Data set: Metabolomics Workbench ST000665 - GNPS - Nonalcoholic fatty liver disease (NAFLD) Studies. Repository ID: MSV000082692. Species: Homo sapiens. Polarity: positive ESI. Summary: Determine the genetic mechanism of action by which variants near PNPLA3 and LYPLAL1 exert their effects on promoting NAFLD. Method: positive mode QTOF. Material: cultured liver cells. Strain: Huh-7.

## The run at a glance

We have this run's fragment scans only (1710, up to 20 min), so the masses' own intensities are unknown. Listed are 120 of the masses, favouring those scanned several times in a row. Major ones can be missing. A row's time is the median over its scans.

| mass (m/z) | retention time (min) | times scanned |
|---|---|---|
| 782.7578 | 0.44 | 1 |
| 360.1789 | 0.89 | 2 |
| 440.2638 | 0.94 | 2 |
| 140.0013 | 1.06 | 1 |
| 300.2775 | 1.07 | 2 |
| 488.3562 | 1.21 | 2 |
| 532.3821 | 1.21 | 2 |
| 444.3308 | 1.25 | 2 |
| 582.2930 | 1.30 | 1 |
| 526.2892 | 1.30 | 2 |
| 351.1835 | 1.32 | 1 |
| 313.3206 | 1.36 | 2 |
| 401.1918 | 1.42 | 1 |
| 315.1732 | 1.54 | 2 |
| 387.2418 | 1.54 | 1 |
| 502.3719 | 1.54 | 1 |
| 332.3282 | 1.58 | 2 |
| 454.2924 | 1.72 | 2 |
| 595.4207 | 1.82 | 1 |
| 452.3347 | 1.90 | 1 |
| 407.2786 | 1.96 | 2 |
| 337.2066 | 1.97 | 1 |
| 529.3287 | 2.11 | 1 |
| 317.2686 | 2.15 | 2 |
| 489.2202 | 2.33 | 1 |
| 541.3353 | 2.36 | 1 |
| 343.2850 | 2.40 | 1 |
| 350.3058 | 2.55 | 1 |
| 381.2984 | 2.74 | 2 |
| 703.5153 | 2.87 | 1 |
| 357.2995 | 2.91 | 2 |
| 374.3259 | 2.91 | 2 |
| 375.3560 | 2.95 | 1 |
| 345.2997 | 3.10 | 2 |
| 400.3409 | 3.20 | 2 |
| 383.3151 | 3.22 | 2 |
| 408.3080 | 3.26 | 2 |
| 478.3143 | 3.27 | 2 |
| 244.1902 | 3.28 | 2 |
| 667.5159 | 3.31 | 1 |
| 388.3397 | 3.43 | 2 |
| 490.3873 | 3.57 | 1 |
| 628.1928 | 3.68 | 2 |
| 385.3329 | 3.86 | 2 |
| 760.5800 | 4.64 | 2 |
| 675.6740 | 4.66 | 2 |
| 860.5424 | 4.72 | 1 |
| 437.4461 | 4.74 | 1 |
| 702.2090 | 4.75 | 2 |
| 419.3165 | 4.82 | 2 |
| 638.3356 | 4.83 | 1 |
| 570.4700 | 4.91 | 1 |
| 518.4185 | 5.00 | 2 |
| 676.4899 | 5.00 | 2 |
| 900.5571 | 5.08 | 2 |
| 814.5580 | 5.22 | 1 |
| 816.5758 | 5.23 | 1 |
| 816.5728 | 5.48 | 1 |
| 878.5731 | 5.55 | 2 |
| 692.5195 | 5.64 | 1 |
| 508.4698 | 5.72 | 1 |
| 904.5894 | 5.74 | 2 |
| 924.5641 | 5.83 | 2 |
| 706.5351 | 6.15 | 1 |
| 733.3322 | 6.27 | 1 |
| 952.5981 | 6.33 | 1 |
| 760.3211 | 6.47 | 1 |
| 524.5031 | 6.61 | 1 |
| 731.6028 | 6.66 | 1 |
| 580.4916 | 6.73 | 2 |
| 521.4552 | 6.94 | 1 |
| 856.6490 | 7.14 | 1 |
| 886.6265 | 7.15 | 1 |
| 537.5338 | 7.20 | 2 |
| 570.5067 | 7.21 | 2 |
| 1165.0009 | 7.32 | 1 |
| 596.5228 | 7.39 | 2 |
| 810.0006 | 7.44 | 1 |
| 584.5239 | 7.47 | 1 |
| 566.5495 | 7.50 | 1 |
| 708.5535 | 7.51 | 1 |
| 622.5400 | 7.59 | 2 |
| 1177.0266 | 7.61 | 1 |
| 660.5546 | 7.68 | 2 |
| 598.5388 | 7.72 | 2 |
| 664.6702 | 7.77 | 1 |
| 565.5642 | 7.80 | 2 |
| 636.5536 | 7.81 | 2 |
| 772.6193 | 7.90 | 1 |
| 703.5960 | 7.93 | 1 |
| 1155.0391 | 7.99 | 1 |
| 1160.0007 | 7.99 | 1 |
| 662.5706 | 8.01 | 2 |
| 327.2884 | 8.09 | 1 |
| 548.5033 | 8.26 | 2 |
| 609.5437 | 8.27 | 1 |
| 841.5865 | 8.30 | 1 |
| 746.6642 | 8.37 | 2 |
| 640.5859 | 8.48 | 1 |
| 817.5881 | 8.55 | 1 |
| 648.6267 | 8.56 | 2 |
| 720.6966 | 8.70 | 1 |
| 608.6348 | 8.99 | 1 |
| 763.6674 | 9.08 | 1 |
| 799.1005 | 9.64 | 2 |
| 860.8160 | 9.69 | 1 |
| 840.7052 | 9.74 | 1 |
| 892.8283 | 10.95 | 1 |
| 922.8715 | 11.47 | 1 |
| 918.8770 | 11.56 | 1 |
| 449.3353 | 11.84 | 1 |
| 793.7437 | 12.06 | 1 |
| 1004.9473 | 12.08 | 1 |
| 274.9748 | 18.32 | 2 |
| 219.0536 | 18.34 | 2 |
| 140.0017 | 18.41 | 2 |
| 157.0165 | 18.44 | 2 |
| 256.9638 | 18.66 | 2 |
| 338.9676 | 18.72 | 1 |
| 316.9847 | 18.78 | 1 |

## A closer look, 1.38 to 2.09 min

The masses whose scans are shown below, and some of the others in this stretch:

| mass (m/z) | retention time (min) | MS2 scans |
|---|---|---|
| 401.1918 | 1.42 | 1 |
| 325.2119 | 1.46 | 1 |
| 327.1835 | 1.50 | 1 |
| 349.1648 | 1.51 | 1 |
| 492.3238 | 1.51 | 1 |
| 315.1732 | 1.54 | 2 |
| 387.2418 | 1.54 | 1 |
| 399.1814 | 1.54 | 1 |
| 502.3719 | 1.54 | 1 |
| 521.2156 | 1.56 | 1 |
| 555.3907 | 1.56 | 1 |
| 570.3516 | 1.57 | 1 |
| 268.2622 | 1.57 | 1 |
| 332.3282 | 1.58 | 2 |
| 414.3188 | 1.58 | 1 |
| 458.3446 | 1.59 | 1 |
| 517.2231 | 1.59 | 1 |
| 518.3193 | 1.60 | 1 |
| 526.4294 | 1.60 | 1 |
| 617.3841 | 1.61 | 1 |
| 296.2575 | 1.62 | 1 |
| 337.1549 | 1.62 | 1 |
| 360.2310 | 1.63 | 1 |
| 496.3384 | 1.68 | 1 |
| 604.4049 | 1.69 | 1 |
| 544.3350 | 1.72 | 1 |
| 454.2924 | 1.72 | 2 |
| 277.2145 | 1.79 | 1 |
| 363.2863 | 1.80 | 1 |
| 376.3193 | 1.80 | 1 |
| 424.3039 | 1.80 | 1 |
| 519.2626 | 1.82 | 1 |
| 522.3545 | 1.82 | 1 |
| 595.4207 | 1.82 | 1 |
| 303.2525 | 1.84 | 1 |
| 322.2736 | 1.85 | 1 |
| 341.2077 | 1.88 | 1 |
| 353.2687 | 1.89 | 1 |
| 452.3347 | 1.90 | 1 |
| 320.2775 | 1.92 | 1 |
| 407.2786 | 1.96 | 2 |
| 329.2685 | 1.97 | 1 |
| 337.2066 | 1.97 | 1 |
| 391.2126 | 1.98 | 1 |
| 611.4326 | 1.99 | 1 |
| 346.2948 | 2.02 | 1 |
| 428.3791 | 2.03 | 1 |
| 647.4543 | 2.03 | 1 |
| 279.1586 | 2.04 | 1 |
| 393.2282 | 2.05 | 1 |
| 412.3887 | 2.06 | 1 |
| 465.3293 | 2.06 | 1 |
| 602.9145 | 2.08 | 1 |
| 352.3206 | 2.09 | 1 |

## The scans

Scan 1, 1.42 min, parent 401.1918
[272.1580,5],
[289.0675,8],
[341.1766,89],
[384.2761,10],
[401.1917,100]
C21H30NaO6+; most likely C21H30O6 as [M+Na]+. No structure assigned.
Ranked candidates for C21H30O6 [M+Na]+: 6-beta-Hydroxycortisol, CC12CCC(=O)C=C1C(O)CC1C2C(O)CC2(C)C1CCC2(O)C(=O)CO: 0.13 | not listed: 0.87
Peaks: m/z 289.0675 C13H14NaO6+ | m/z 341.1766 C21H25O4+ | m/z 401.1917 C21H30NaO6+ precursor

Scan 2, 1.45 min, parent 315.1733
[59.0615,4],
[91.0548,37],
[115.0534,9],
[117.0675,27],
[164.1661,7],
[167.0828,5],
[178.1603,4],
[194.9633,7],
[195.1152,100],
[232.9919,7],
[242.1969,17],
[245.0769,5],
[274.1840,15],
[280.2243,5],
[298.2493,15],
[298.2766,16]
Tentative composition C23H23O+. A better scan would help confirm this.

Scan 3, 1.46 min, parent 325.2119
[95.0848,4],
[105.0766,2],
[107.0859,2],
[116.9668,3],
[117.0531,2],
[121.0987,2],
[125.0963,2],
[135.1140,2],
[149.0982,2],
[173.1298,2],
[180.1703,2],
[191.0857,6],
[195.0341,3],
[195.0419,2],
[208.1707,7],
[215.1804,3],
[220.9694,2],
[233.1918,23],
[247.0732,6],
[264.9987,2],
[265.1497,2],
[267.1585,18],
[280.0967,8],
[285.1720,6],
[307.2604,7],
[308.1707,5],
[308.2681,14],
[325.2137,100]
Small ions: 107.0859 C8H11+.

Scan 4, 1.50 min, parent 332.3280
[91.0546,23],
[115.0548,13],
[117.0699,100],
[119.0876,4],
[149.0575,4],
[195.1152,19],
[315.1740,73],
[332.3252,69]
Small ions: 117.0699 C9H9+, 115.0548 C9H7+, 91.0546 C7H7+.

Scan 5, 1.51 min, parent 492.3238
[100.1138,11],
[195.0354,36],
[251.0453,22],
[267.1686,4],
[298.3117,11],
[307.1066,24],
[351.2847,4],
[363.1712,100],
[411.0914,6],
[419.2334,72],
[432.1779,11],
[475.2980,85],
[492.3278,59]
Ranked ion formulas (unconfirmed): C27H46N3O3S+ 0.71. Assuming C27H46N3O3S+: assigned ions: 475.2980 C27H43N2O3S+, 419.2334 C23H35N2O3S+, 363.1712 C19H27N2O3S+, 351.2847 C21H39N2S+, 298.3117 C19H40NO+, 267.1686 C14H23N2O3+. Neutral losses: NH3 to 475.2980.

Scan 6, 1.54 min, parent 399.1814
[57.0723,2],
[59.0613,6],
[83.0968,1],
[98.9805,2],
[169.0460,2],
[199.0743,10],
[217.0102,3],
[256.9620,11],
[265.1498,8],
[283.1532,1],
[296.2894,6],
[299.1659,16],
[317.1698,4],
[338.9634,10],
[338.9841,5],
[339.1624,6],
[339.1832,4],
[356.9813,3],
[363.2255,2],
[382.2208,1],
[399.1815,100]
Neutral losses: C2H4O2 to 339.1624. Small ions: 59.0613 C2H7N2+.

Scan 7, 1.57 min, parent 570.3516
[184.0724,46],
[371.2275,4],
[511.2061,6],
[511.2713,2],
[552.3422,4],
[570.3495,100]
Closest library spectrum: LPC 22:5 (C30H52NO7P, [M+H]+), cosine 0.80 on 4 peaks; too weak to name it. Ranked ion formulas (unconfirmed): C30H53NO7P+ 0.75; C32H48N3O6+ 0.15. The first would be C30H52NO7P as [M+H]+. Assuming C30H53NO7P+: fragment formulas: 552.3422 C30H51NO6P+, 184.0724 C5H15NO4P+.

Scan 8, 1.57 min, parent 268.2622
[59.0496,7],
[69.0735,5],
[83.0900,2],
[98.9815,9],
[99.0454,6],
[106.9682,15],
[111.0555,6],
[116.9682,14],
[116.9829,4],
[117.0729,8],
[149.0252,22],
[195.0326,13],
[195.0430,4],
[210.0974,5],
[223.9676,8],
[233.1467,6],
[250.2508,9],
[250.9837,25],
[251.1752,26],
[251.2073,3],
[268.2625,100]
Tentative composition C17H34NO+. This ion alone may not settle the call.

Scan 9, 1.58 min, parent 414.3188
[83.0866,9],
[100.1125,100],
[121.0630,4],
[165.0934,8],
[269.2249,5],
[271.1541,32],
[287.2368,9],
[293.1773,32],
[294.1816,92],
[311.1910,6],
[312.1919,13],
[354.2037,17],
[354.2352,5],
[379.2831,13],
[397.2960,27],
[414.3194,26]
Composition C23H44NO5+; not identified further.
Peaks: m/z 83.0866 C6H11+ | m/z 269.2249 C20H29+ | m/z 271.1541 C14H23O5+ | m/z 287.2368 C20H31O+ | m/z 312.1919 C17H28O5+• | m/z 379.2831 C23H39O4+ | m/z 397.2960 C23H41O5+ | m/z 414.3194 C23H44NO5+ precursor

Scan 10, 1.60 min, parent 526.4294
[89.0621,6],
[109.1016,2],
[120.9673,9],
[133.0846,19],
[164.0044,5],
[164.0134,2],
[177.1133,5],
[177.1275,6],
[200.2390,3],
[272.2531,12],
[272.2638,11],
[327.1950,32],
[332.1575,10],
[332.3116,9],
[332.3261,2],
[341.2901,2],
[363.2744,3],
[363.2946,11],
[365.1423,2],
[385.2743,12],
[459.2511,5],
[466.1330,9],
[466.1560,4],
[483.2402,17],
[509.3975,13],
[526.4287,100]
Tentative composition C27H60NO8+. This spectrum alone may not be enough to confirm it.

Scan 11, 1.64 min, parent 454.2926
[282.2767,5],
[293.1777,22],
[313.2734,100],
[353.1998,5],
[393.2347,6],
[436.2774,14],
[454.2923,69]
Level 3: LPE 16:0 | C21H44NO7P | [M+H]+.
Peaks: m/z 313.2734 C19H37O3+ | m/z 454.2923 C21H45NO7P+ precursor

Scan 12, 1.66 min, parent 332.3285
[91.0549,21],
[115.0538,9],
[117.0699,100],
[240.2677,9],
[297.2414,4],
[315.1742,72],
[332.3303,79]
[M]+ of C23H42N: Benzyl-dimethyl-tetradecylammonium, CCCCCCCCCCCCCC[N+](C)(C)Cc1ccccc1, or an isomer much like it. Class: Benzene and substituted derivatives.
Peaks: m/z 91.0549 C7H7+ | m/z 117.0699 C9H9+ | m/z 240.2677 C16H34N+ | m/z 332.3303 C23H42N+ precursor

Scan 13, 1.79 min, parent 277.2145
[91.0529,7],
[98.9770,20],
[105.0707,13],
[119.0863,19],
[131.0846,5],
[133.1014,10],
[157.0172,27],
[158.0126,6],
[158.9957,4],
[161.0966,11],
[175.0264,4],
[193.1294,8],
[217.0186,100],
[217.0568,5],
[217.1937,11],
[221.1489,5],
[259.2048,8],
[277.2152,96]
Tentative composition C18H29O2+.

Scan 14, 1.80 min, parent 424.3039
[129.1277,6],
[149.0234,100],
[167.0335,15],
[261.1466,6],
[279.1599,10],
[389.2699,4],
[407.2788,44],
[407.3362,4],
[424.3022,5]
C24H42NO5+; most likely C24H38O5 as [M+NH4]+. No structure assigned. Class: Benzene and substituted derivatives.
Peaks: m/z 129.1277 C8H17O+ | m/z 149.0234 C8H5O3+ | m/z 167.0335 C8H7O4+ | m/z 279.1599 C16H23O4+ | m/z 389.2699 C24H37O4+ | m/z 407.2788 C24H39O5+ | m/z 424.3022 C24H42NO5+ precursor

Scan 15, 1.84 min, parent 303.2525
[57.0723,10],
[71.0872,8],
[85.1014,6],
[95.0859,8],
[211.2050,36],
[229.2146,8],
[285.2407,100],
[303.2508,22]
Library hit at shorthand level: MG 14:0 | C17H34O4 | [M+H]+. Class: monoacylglycerol.
Peaks: m/z 85.1014 C6H13+ | m/z 95.0859 C7H11+ | m/z 211.2050 C14H27O+ | m/z 229.2146 C14H29O2+ | m/z 285.2407 C17H33O3+ | m/z 303.2508 C17H35O4+ precursor

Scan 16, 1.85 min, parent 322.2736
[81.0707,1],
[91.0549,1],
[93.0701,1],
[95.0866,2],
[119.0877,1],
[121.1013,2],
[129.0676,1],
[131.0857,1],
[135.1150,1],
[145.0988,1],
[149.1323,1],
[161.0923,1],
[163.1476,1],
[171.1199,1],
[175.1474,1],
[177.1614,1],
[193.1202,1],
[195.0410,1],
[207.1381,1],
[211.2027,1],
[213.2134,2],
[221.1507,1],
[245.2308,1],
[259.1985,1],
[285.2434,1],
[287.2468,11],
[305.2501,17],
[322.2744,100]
Composition C20H36NO2+; not identified further.

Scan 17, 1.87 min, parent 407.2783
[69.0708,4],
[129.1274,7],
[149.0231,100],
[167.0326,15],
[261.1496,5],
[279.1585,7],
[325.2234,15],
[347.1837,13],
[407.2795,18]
Tentative composition C24H39O5+. Class: Benzene and substituted derivatives.
Peaks: m/z 69.0708 C5H9+ | m/z 129.1274 C8H17O+ | m/z 149.0231 C8H5O3+ | m/z 167.0326 C8H7O4+ | m/z 261.1496 C16H21O3+ | m/z 279.1585 C16H23O4+ | m/z 407.2795 C24H39O5+ precursor

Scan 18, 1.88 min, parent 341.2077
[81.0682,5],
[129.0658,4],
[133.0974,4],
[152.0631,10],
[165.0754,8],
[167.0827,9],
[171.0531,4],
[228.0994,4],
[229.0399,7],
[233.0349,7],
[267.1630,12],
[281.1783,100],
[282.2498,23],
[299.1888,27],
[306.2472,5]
Elutes with scan 15, and together they fit one molecule, C17H34O4, as [M+H]+ there and [M+K]+ here. The ion is then C17H34KO4+.

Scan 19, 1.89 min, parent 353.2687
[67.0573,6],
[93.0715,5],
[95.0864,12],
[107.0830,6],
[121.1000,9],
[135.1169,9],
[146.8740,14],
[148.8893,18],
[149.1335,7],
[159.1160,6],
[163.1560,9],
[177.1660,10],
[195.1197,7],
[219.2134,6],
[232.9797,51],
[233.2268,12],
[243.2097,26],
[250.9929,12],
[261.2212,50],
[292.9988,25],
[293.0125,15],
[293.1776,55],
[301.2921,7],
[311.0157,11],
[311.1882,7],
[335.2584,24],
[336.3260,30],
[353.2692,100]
Tentative composition C21H37O4+.

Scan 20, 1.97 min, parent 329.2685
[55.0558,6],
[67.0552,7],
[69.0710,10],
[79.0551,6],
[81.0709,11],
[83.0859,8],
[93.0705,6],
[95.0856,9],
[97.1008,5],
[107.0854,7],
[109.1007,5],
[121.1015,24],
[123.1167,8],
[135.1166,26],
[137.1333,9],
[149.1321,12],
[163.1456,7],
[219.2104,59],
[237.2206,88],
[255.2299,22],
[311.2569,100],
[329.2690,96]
Composition C19H37O4+; not identified further.
Peaks: m/z 67.0552 C5H7+ | m/z 69.0710 C5H9+ | m/z 79.0551 C6H7+ | m/z 81.0709 C6H9+ | m/z 83.0859 C6H11+ | m/z 93.0705 C7H9+ | m/z 95.0856 C7H11+ | m/z 97.1008 C7H13+ | m/z 107.0854 C8H11+ | m/z 109.1007 C8H13+ | m/z 121.1015 C9H13+ | m/z 123.1167 C9H15+ | m/z 135.1166 C10H15+ | m/z 137.1333 C10H17+ | m/z 149.1321 C11H17+ | m/z 219.2104 C16H27+ | m/z 237.2206 C16H29O+ | m/z 255.2299 C16H31O2+ | m/z 311.2569 C19H35O3+ | m/z 329.2690 C19H37O4+ precursor

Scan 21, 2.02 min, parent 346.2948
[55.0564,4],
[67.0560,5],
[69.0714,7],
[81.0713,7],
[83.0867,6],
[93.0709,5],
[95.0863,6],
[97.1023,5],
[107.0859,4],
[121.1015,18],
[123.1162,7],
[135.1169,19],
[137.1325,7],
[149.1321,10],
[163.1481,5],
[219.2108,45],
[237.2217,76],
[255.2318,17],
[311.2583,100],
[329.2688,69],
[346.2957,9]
C19H40NO4+; most likely C19H36O4 as [M+NH4]+. No structure assigned. Class: Glycerolipids.
Peaks: m/z 83.0867 C6H11+ | m/z 93.0709 C7H9+ | m/z 95.0863 C7H11+ | m/z 107.0859 C8H11+ | m/z 121.1015 C9H13+ | m/z 123.1162 C9H15+ | m/z 135.1169 C10H15+ | m/z 137.1325 C10H17+ | m/z 149.1321 C11H17+ | m/z 163.1481 C12H19+ | m/z 219.2108 C16H27+ | m/z 237.2217 C16H29O+ | m/z 255.2318 C16H31O2+ | m/z 311.2583 C19H35O3+ | m/z 329.2688 C19H37O4+ | m/z 346.2957 C19H40NO4+ precursor

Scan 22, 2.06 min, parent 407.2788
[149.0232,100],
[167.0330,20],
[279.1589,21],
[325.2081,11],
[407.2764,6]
C24H39O5+; most likely C24H38O5 as [M+H]+. No structure assigned. Class: Benzene and substituted derivatives.
Peaks: m/z 149.0232 C8H5O3+ | m/z 167.0330 C8H7O4+ | m/z 279.1589 C16H23O4+ | m/z 407.2764 C24H39O5+ precursor

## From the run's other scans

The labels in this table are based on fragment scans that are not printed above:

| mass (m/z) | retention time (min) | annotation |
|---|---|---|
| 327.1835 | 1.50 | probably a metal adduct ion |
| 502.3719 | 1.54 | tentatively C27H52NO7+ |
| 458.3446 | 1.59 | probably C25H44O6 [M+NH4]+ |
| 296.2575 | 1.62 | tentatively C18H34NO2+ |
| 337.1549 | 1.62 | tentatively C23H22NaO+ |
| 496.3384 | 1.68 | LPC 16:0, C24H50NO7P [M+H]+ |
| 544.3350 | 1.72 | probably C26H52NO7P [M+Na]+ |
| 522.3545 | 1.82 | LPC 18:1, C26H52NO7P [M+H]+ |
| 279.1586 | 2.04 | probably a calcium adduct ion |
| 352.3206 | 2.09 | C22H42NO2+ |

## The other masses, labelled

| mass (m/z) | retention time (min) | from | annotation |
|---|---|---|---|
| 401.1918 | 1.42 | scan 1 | probably C21H30O6 [M+Na]+ |
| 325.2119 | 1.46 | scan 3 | not assigned |
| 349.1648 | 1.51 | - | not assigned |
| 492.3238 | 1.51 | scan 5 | not assigned |
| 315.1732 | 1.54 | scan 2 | tentatively C23H23O+ |
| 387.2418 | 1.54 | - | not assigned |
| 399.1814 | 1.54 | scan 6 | not assigned |
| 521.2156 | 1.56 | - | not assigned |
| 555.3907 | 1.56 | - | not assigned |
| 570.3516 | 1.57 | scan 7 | not assigned |
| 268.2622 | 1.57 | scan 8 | tentatively C17H34NO+ |
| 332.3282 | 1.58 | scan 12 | Benzyl-dimethyl-tetradecylammonium or an isomer, C23H42N [M]+, usually a lab contaminant |
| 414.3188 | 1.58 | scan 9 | C23H44NO5+ |
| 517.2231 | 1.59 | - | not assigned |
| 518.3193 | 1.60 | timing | probably [M+Na]+ of the molecule that gives 496.3384 (LPC 16:0) |
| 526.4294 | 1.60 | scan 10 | tentatively C27H60NO8+ |
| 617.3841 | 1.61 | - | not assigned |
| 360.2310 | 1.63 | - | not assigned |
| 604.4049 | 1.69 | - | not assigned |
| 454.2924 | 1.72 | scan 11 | LPE 16:0, C21H44NO7P [M+H]+ |
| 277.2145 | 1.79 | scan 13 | tentatively C18H29O2+ |
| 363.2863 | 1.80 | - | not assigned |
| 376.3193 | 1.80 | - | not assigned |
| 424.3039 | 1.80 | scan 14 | probably C24H38O5 [M+NH4]+ |
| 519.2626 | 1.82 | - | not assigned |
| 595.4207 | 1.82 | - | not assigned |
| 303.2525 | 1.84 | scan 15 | putatively MG 14:0, C17H34O4 [M+H]+ |
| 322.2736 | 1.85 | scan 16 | probably C20H36NO2+ |
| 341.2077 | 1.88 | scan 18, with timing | probably [M+K]+ of the molecule that gives 303.2525 (putatively MG 14:0) |
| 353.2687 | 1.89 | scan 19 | tentatively C21H37O4+ |
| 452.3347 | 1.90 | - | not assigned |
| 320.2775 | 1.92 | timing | probably [M+NH4]+ of the molecule that gives 303.2525 (putatively MG 14:0) |
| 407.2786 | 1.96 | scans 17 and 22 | probably C24H38O5 [M+H]+ |
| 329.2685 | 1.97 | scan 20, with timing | probably [M+H]+ of the molecule that gives 346.2948 (C19H36O4) |
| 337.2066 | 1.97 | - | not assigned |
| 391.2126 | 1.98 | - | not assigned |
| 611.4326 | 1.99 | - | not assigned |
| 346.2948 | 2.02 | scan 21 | probably C19H36O4 [M+NH4]+ |
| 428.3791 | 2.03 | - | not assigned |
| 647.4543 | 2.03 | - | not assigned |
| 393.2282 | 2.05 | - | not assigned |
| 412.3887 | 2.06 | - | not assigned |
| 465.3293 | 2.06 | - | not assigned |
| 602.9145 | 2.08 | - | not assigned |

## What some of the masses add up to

- At 1.68 min, 2 masses probably come from one molecule, LPC 16:0 (C24H50NO7P): 496.3384 [M+H]+ and 518.3193 [M+Na]+.
- At 1.84 min, 3 masses probably come from one molecule, putatively MG 14:0 (C17H34O4): 303.2525 [M+H]+, 320.2775 [M+NH4]+ and 341.2077 [M+K]+.
- At 2.02 min, 2 masses probably come from one molecule, C19H36O4: 346.2948 [M+NH4]+ and 329.2685 [M+H]+.